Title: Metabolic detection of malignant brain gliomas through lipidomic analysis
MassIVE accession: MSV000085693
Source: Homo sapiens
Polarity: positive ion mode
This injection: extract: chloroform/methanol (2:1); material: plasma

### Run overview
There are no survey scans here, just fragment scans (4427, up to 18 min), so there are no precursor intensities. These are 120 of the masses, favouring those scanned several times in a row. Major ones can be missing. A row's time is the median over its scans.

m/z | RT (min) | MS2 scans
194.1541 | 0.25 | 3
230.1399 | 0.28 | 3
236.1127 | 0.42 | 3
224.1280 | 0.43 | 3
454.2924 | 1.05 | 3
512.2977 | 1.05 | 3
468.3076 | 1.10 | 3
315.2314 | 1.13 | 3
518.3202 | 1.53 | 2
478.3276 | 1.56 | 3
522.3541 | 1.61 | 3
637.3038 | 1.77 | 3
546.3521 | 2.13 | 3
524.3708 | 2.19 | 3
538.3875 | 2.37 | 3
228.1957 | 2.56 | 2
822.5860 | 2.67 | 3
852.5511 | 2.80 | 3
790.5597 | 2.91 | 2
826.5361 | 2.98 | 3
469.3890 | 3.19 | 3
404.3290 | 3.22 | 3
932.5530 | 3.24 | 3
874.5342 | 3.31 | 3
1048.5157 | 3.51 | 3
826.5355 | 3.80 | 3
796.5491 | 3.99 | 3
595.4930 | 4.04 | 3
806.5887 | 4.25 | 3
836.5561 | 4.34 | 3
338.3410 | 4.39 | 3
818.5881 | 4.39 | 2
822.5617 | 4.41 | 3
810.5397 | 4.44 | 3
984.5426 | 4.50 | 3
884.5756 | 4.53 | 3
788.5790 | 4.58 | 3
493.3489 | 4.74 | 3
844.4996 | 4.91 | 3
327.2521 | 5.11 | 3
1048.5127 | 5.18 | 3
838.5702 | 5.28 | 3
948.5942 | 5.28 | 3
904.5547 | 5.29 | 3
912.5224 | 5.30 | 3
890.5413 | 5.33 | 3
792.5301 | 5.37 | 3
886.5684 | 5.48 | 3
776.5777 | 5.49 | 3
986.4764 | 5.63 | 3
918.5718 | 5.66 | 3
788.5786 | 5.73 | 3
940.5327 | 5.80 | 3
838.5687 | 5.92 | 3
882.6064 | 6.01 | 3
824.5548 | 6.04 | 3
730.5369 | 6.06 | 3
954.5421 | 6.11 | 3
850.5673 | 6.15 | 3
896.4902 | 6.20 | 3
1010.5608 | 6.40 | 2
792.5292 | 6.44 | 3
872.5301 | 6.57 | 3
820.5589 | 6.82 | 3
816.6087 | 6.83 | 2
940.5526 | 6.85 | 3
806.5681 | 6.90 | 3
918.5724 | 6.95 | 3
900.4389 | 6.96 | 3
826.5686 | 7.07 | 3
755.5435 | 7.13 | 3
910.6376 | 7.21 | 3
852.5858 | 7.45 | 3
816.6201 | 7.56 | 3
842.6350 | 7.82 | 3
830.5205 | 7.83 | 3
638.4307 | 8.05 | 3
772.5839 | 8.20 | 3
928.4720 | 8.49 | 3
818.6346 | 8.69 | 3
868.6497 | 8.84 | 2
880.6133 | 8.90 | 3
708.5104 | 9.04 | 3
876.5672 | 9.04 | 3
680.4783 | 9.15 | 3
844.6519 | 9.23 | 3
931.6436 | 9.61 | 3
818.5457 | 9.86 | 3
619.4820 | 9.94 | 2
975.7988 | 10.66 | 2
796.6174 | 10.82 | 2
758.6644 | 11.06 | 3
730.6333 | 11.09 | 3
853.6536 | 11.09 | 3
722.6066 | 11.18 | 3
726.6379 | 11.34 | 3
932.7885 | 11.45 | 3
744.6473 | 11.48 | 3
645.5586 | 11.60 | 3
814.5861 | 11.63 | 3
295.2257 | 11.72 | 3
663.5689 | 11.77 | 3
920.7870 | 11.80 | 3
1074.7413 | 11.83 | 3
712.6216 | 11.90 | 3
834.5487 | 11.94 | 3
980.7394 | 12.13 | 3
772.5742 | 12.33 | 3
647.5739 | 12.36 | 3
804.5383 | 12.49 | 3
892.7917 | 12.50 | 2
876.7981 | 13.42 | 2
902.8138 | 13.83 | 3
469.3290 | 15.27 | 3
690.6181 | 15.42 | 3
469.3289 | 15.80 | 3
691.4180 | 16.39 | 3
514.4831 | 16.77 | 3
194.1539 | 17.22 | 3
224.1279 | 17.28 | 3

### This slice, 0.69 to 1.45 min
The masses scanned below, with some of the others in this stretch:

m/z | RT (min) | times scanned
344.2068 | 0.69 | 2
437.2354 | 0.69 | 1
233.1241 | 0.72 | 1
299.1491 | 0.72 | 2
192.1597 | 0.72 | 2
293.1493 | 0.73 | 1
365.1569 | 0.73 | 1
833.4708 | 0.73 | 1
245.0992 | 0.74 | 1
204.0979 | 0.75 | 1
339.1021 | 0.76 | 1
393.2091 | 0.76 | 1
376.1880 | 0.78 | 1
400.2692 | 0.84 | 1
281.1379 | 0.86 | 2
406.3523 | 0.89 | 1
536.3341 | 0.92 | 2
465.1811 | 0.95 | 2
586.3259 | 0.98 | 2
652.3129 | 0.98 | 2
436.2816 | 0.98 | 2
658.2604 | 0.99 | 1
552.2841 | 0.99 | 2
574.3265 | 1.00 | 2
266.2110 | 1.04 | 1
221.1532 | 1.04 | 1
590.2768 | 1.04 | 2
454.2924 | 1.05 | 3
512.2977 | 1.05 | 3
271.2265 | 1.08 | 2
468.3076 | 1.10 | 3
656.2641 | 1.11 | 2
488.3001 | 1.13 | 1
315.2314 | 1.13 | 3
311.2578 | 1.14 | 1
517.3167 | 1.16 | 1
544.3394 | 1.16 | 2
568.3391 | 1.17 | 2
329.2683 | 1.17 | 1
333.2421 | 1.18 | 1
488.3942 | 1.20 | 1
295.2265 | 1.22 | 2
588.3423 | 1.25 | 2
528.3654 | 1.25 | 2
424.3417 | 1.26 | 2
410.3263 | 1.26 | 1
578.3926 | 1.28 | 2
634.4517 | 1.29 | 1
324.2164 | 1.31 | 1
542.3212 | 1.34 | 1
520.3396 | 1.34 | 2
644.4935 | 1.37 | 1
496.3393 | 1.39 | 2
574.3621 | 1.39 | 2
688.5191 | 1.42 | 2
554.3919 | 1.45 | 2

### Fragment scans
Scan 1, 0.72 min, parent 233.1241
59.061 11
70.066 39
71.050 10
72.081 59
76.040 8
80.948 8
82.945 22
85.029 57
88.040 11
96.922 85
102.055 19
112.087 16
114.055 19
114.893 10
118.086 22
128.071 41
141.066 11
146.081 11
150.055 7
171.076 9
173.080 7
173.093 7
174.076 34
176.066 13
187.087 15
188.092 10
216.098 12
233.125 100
Ion formula probably C8H17N4O4+. This spectrum alone may not be enough to confirm it. Estimated probability 0.79.
Candidates for C8H16N4O4 [M+H]+, with the chance of each: 0.17 COC(=O)NC(CCCN=C(N)N)C(=O)O | 0.83 something else
Peak assignments: 59.061 = C2H7N2+ (loss of C6H10N2O4) | 70.066 = C4H8N+ (loss of C4H9N3O4) | 71.050 = C4H7O+ (loss of C4H10N4O3) | 72.081 = C4H10N+ (loss of C4H7N3O4) | 76.040 = C2H6NO2+ (loss of C6H11N3O2) | 85.029 = C4H5O2+ (loss of C4H12N4O2) | 88.040 = C3H6NO2+ (loss of C5H11N3O2) | 102.055 = C4H8NO2+ (loss of C4H9N3O2) | 112.087 = C5H10N3+ (loss of C3H7NO4) | 114.055 = C5H8NO2+ (loss of C3H9N3O2) | 118.086 = C5H12NO2+ (loss of C3H5N3O2) | 128.071 = C6H10NO2+ (loss of C2H7N3O2) | 141.066 = C6H9N2O2+ (loss of C2H8N2O2) | 146.081 = C6H12NO3+ (loss of C2H5N3O) | 171.076 = C7H11N2O3+ (loss of CH6N2O) | 173.093 = C7H13N2O3+ (loss of CH4N2O) | 174.076 = C7H12NO4+ (loss of CH5N3) | 216.098 = C8H14N3O4+ (loss of NH3) | 233.125 = C8H17N4O4+ (precursor)

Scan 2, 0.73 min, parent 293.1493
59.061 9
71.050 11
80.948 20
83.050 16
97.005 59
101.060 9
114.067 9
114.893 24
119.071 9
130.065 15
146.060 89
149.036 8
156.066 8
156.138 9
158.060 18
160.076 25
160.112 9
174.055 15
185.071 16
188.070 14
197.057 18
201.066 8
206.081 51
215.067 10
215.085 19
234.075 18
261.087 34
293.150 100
Probably not a sample metabolite as such: calcium adduct ion, CaC9H25N4O4+. Estimated probability 0.53.

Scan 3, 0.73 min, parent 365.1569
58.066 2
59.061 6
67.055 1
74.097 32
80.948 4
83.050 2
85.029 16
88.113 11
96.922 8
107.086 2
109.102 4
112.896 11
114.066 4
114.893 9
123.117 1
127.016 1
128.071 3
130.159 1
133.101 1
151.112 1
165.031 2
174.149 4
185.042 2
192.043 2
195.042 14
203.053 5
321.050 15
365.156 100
Small ions: 109.102 C8H13+, 107.086 C8H11+, 88.113 C5H14N+, 85.029 C4H5O2+, 74.097 C4H12N+, 59.061 C2H7N2+, 58.066 C3H8N+.

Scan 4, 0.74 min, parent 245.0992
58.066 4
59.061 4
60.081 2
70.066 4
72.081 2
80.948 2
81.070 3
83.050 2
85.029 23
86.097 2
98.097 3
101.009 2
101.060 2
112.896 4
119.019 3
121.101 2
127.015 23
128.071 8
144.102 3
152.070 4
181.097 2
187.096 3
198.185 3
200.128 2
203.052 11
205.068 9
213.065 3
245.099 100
Neutral losses: C3H6 to 203.052. Small ions: 121.101 C9H13+, 98.097 C6H12N+, 81.070 C6H9+.

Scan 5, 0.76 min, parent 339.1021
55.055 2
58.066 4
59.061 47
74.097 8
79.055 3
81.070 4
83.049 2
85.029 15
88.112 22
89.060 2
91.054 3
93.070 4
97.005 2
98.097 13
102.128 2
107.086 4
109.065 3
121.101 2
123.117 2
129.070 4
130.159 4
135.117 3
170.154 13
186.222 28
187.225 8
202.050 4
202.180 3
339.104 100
Small ions: 135.117 C10H15+, 130.159 C8H20N+, 129.070 C10H9+, 107.086 C8H11+, 98.097 C6H12N+, 93.070 C7H9+, 91.054 C7H7+, 89.060 C4H9O2+, 88.112 C5H14N+, 85.029 C4H5O2+, 81.070 C6H9+, 79.055 C6H7+, 74.097 C4H12N+, 59.061 C2H7N2+, 58.066 C3H8N+, 55.055 C4H7+.

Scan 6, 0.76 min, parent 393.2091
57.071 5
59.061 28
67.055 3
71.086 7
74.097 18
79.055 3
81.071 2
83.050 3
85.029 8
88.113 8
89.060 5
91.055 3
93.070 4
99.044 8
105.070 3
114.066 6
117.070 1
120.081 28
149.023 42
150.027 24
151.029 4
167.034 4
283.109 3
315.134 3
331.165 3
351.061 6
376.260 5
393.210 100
Small ions: 120.081 C8H10N+, 105.070 C8H9+, 93.070 C7H9+, 91.055 C7H7+, 89.060 C4H9O2+, 88.113 C5H14N+, 85.029 C4H5O2+, 79.055 C6H7+, 74.097 C4H12N+, 71.086 C5H11+, 67.055 C5H7+, 59.061 C2H7N2+, 57.071 C4H9+.

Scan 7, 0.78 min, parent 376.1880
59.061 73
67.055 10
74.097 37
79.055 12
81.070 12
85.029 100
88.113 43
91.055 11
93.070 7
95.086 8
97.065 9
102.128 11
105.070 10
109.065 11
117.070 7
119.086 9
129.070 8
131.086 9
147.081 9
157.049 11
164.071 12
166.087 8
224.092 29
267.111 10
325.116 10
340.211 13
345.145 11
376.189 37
Small ions: 131.086 C10H11+, 129.070 C10H9+, 119.086 C9H11+, 117.070 C9H9+, 105.070 C8H9+, 102.128 C6H16N+, 95.086 C7H11+, 93.070 C7H9+, 91.055 C7H7+, 88.113 C5H14N+, 85.029 C4H5O2+, 81.070 C6H9+, 79.055 C6H7+, 74.097 C4H12N+, 67.055 C5H7+, 59.061 C2H7N2+.

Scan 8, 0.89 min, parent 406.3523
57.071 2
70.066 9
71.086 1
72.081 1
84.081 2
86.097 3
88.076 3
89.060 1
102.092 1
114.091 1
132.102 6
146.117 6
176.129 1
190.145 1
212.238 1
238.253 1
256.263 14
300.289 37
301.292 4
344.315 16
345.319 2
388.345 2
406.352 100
Ion formula C22H48NO5+; adduct and structure open. Estimated probability 0.98. Class: Organonitrogen compounds.
Peak assignments: 57.071 = C4H9+ | 70.066 = C4H8N+ | 84.081 = C5H10N+ | 86.097 = C5H12N+ | 88.076 = C4H10NO+ | 132.102 = C6H14NO2+ | 146.117 = C7H16NO2+ | 256.263 = C16H34NO+ (loss of C6H14O4) | 300.289 = C18H38NO2+ (loss of C4H10O3) | 344.315 = C20H42NO3+ (loss of C2H6O2) | 388.345 = C22H46NO4+ (loss of H2O) | 406.352 = C22H48NO5+ (precursor)

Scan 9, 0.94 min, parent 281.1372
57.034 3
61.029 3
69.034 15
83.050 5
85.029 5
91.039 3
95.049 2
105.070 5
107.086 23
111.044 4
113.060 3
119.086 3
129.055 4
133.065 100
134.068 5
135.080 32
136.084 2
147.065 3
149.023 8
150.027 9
Ion formula C15H21O5+; adduct and structure open. Estimated probability 0.99.
Peak assignments: 69.034 = C4H5O+ | 83.050 = C5H7O+ (loss of C10H14O4) | 85.029 = C4H5O2+ (loss of C11H16O3) | 105.070 = C8H9+ (loss of C7H12O5) | 107.086 = C8H11+ (loss of C7H10O5) | 133.065 = C9H9O+ (loss of C6H12O4) | 135.080 = C9H11O+ (loss of C6H10O4) | 149.023 = C8H5O3+ (loss of C7H16O2)

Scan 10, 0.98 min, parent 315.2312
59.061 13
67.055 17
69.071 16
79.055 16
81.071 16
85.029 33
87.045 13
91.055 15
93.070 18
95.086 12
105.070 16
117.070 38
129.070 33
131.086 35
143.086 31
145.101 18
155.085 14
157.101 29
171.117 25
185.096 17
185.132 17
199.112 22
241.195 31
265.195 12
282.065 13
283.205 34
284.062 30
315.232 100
Ion formula C21H31O2+; adduct and structure open. Estimated probability 1.00.
Peak assignments: 67.055 = C5H7+ | 69.071 = C5H9+ | 79.055 = C6H7+ | 81.071 = C6H9+ | 85.029 = C4H5O2+ | 87.045 = C4H7O2+ | 91.055 = C7H7+ | 93.070 = C7H9+ | 95.086 = C7H11+ | 105.070 = C8H9+ | 117.070 = C9H9+ (loss of C12H22O2) | 129.070 = C10H9+ (loss of C11H22O2) | 131.086 = C10H11+ (loss of C11H20O2) | 143.086 = C11H11+ (loss of C10H20O2) | 145.101 = C11H13+ (loss of C10H18O2) | 155.085 = C12H11+ (loss of C9H20O2) | 157.101 = C12H13+ (loss of C9H18O2) | 171.117 = C13H15+ (loss of C8H16O2) | 185.096 = C13H13O+ (loss of C8H18O) | 185.132 = C14H17+ (loss of C7H14O2) | 199.112 = C14H15O+ (loss of C7H16O) | 241.195 = C18H25+ (loss of C3H6O2) | 265.195 = C20H25+ | 283.205 = C20H27O+ (loss of CH4O) | 315.232 = C21H31O2+ (precursor)

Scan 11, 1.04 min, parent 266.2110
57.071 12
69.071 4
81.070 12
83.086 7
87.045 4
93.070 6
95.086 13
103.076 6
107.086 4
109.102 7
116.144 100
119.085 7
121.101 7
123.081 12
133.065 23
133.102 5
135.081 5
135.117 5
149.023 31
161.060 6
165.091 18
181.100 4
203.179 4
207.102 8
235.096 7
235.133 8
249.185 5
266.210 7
Ion formula C16H28NO2+; adduct and structure open. Estimated probability 0.96.
Peak assignments: 57.071 = C4H9+ | 69.071 = C5H9+ (loss of C11H19NO2) | 81.070 = C6H9+ (loss of C10H19NO2) | 83.086 = C6H11+ (loss of C10H17NO2) | 87.045 = C4H7O2+ (loss of C12H21N) | 93.070 = C7H9+ (loss of C9H19NO2) | 95.086 = C7H11+ (loss of C9H17NO2) | 103.076 = C5H11O2+ (loss of C11H17N) | 107.086 = C8H11+ (loss of C8H17NO2) | 109.102 = C8H13+ (loss of C8H15NO2) | 119.085 = C9H11+ (loss of C7H17NO2) | 121.101 = C9H13+ (loss of C7H15NO2) | 123.081 = C8H11O+ (loss of C8H17NO) | 133.065 = C9H9O+ | 133.102 = C10H13+ (loss of C6H15NO2) | 135.081 = C9H11O+ (loss of C7H17NO) | 135.117 = C10H15+ (loss of C6H13NO2) | 165.091 = C10H13O2+ (loss of C6H15N) | 203.179 = C15H23+ (loss of CH5NO2) | 249.185 = C16H25O2+ (loss of NH3) | 266.210 = C16H28NO2+ (precursor)

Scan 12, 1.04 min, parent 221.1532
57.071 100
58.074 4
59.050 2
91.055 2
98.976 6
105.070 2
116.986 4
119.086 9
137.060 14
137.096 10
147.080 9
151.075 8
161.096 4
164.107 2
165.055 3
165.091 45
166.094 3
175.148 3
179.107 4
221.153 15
Ion formula C14H21O2+; adduct and structure open. Estimated probability 1.00.
Peak assignments: 57.071 = C4H9+ (loss of C10H12O2) | 119.086 = C9H11+ (loss of C5H10O2) | 137.060 = C8H9O2+ (loss of C6H12) | 137.096 = C9H13O+ (loss of C5H8O) | 147.080 = C10H11O+ (loss of C4H10O) | 151.075 = C9H11O2+ (loss of C5H10) | 161.096 = C11H13O+ (loss of C3H8O) | 165.091 = C10H13O2+ (loss of C4H8) | 221.153 = C14H21O2+ (precursor)

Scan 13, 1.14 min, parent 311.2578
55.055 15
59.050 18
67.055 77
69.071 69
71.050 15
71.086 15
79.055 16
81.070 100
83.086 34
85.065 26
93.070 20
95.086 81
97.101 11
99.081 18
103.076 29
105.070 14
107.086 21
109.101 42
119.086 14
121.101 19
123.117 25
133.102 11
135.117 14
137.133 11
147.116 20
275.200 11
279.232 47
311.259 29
Ion formula C19H35O3+; adduct and structure open. Estimated probability 0.99.
Peak assignments: 55.055 = C4H7+ | 59.050 = C3H7O+ | 67.055 = C5H7+ | 69.071 = C5H9+ | 71.050 = C4H7O+ | 71.086 = C5H11+ | 79.055 = C6H7+ | 81.070 = C6H9+ | 83.086 = C6H11+ | 85.065 = C5H9O+ | 93.070 = C7H9+ | 95.086 = C7H11+ | 97.101 = C7H13+ | 99.081 = C6H11O+ | 103.076 = C5H11O2+ | 105.070 = C8H9+ | 107.086 = C8H11+ | 109.101 = C8H13+ | 119.086 = C9H11+ | 121.101 = C9H13+ (loss of C10H22O3) | 123.117 = C9H15+ (loss of C10H20O3) | 133.102 = C10H13+ | 135.117 = C10H15+ (loss of C9H20O3) | 137.133 = C10H17+ (loss of C9H18O3) | 147.116 = C11H15+ | 279.232 = C18H31O2+ (loss of CH4O) | 311.259 = C19H35O3+ (precursor)

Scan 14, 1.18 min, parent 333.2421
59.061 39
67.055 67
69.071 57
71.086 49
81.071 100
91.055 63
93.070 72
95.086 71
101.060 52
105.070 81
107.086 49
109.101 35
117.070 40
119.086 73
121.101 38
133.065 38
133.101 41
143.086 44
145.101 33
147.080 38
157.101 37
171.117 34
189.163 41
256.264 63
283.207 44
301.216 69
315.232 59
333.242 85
Ion formula C21H33O3+; adduct and structure open. Estimated probability 1.00.
Peak assignments: 67.055 = C5H7+ | 69.071 = C5H9+ | 71.086 = C5H11+ | 81.071 = C6H9+ | 91.055 = C7H7+ | 93.070 = C7H9+ | 95.086 = C7H11+ | 101.060 = C5H9O2+ | 105.070 = C8H9+ | 107.086 = C8H11+ | 109.101 = C8H13+ | 117.070 = C9H9+ | 119.086 = C9H11+ | 121.101 = C9H13+ | 133.065 = C9H9O+ | 133.101 = C10H13+ | 143.086 = C11H11+ (loss of C10H22O3) | 145.101 = C11H13+ (loss of C10H20O3) | 147.080 = C10H11O+ (loss of C11H22O2) | 157.101 = C12H13+ (loss of C9H20O3) | 171.117 = C13H15+ (loss of C8H18O3) | 189.163 = C14H21+ (loss of C7H12O3) | 283.207 = C20H27O+ | 301.216 = C20H29O2+ (loss of CH4O) | 315.232 = C21H31O2+ (loss of H2O) | 333.242 = C21H33O3+ (precursor)

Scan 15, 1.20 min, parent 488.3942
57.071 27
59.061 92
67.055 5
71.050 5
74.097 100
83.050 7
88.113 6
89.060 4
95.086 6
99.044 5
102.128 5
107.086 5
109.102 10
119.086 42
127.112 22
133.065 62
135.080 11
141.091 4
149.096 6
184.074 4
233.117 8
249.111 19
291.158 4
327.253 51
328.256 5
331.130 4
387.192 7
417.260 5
Ion formula probably C27H54NO6+. Estimated probability 0.57.
Peak assignments: 57.071 = C4H9+ | 67.055 = C5H7+ | 71.050 = C4H7O+ | 83.050 = C5H7O+ | 95.086 = C7H11+ | 99.044 = C5H7O2+ | 107.086 = C8H11+ | 109.102 = C8H13+ | 119.086 = C9H11+ | 127.112 = C8H15O+ | 133.065 = C9H9O+ | 135.080 = C9H11O+ | 149.096 = C10H13O+ | 233.117 = C14H17O3+ | 327.253 = C19H35O4+ (loss of C8H19NO2)

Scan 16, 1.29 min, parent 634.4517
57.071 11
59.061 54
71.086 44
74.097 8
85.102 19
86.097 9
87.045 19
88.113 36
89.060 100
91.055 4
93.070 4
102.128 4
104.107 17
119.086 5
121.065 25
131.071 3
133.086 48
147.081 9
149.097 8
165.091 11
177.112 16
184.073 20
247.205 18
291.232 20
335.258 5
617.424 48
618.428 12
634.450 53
Ion formula C33H64NO10+; adduct and structure open. Estimated probability 1.00. Class: Phenol ethers.
Peak assignments: 57.071 = C4H9+ | 71.086 = C5H11+ | 85.102 = C6H13+ | 87.045 = C4H7O2+ | 89.060 = C4H9O2+ | 119.086 = C9H11+ | 121.065 = C8H9O+ | 133.086 = C6H13O3+ | 147.081 = C10H11O+ | 149.097 = C10H13O+ | 165.091 = C10H13O2+ | 177.112 = C8H17O4+ | 247.205 = C17H27O+ | 291.232 = C19H31O2+ | 335.258 = C21H35O3+ | 617.424 = C33H61O10+ (loss of NH3) | 634.450 = C33H64NO10+ (precursor)

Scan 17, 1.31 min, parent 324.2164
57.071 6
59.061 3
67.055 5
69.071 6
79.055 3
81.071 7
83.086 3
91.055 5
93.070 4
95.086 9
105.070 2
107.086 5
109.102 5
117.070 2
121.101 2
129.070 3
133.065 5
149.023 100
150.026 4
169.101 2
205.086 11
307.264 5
Likely formula C18H26O4 ([M+NH4]+, ion C18H30NO4+). Estimated probability 0.94. Class: Benzene and substituted derivatives.
Peak assignments: 57.071 = C4H9+ | 67.055 = C5H7+ | 69.071 = C5H9+ | 81.071 = C6H9+ | 91.055 = C7H7+ | 93.070 = C7H9+ | 95.086 = C7H11+ | 107.086 = C8H11+ | 109.102 = C8H13+ | 133.065 = C9H9O+ (loss of C9H21NO3) | 149.023 = C8H5O3+

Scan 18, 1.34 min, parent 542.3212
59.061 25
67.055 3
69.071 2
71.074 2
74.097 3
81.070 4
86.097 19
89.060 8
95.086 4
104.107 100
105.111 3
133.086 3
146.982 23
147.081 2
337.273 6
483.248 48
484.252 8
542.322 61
Likely formula C26H50NO7P ([M+Na]+, ion C26H50NNaO7P+). Estimated probability 0.96. Class: Glycerophospholipids.
Peak assignments: 81.070 = C6H9+ | 86.097 = C5H12N+ | 95.086 = C7H11+ | 104.107 = C5H14NO+ | 146.982 = C2H5NaO4P+ | 483.248 = C23H41NaO7P+ (loss of C3H9N) | 542.322 = C26H50NNaO7P+ (precursor)

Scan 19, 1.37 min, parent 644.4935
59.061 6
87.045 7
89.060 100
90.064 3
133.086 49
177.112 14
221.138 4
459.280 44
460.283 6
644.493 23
Likely formula C32H66O11 ([M+NH4]+, ion C32H70NO11+). Estimated probability 0.90. Class: Organooxygen compounds.
Candidates for C32H66O11 [M+NH4]+, with the chance of each: 0.37 CCCCCCCCCCCCOCCOCCOCCOCCOCCOCCOCCOCCOCCOCCO | 0.06 CC(C)CC(C)CC(CC(C)C)OCCOCCOCCOCCOCCOCCOCCOCCOCCOCCO | 0.04 CCCCCCCCCCC(C)OCCOCCOCCOCCOCCOCCOCCOCCOCCOCCO (in silico) | 0.53 something else
Peak assignments: 87.045 = C4H7O2+ | 89.060 = C4H9O2+ | 133.086 = C6H13O3+ | 177.112 = C8H17O4+ | 459.280 = C20H43O11+ (loss of C12H27N) | 644.493 = C32H70NO11+ (precursor)

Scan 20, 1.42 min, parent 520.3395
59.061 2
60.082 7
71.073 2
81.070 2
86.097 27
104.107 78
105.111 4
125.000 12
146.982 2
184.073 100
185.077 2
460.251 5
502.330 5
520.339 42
Appears at about the same time as scan 18, and together they fit one molecule, C26H50NO7P, as [M+Na]+ there and [M+H]+ here. That would make the ion C26H51NO7P+.
Peak assignments: 60.082 = C3H10N+ | 86.097 = C5H12N+ | 104.107 = C5H14NO+ | 125.000 = C2H6O4P+ | 502.330 = C26H49NO6P+ (loss of H2O) | 520.339 = C26H51NO7P+ (precursor)

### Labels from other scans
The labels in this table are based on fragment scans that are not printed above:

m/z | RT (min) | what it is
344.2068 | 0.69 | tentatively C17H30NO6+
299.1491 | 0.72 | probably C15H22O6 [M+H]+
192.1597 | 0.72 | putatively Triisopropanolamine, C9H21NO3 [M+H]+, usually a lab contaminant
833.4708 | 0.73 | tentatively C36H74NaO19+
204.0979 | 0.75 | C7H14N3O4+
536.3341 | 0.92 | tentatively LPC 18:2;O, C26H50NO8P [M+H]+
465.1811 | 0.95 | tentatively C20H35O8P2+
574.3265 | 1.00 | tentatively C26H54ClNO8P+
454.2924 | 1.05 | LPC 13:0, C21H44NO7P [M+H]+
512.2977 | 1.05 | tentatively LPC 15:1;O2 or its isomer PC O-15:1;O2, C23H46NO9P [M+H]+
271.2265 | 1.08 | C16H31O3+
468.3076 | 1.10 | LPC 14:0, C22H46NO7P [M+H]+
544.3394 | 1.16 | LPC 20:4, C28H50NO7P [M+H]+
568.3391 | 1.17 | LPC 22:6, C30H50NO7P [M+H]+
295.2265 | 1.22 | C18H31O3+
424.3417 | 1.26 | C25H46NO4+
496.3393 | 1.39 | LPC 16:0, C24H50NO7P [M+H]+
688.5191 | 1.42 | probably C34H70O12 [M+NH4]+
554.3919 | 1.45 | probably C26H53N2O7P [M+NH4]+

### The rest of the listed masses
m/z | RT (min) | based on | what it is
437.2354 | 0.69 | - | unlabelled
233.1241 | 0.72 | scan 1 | tentatively C8H17N4O4+
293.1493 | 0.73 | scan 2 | probably a calcium adduct ion
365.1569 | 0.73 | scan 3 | unlabelled
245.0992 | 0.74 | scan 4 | unlabelled
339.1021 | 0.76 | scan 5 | unlabelled
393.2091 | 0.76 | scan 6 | unlabelled
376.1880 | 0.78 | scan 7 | unlabelled
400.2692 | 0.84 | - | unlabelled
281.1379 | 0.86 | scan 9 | C15H21O5+
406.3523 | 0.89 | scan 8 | C22H48NO5+
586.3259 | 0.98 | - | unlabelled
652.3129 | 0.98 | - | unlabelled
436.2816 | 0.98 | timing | probably [M+H-H2O]+ of the molecule that gives 454.2924 (LPC 13:0)
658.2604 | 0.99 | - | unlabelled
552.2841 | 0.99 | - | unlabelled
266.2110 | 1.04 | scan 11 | C16H28NO2+
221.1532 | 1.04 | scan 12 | C14H21O2+
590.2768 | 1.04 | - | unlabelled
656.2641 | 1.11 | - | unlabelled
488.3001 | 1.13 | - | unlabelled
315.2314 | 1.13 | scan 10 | C21H31O2+
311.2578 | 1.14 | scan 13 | C19H35O3+
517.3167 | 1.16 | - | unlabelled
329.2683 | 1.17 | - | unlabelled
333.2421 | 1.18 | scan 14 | C21H33O3+
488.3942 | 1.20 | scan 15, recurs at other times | tentatively C27H54NO6+ (perhaps background, or a peak's tail)
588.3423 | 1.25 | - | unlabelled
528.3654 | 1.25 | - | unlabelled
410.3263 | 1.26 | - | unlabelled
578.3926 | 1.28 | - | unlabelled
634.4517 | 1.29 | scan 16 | C33H64NO10+
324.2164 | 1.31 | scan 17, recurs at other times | probably C18H26O4 [M+NH4]+ (perhaps background, or a peak's tail)
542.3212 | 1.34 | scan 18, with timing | probably [M+Na]+ of the molecule that gives 520.3396 (C26H50NO7P)
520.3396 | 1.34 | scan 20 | probably C26H50NO7P [M+H]+
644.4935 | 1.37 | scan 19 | probably C32H66O11 [M+NH4]+
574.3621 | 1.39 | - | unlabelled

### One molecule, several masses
- At 1.05 min, 2 masses probably come from one molecule, LPC 13:0 (C21H44NO7P): 454.2924 [M+H]+ and 436.2816 [M+H-H2O]+.
- At 1.34 min, 2 masses probably come from one molecule, C26H50NO7P: 520.3396 [M+H]+ and 542.3212 [M+Na]+.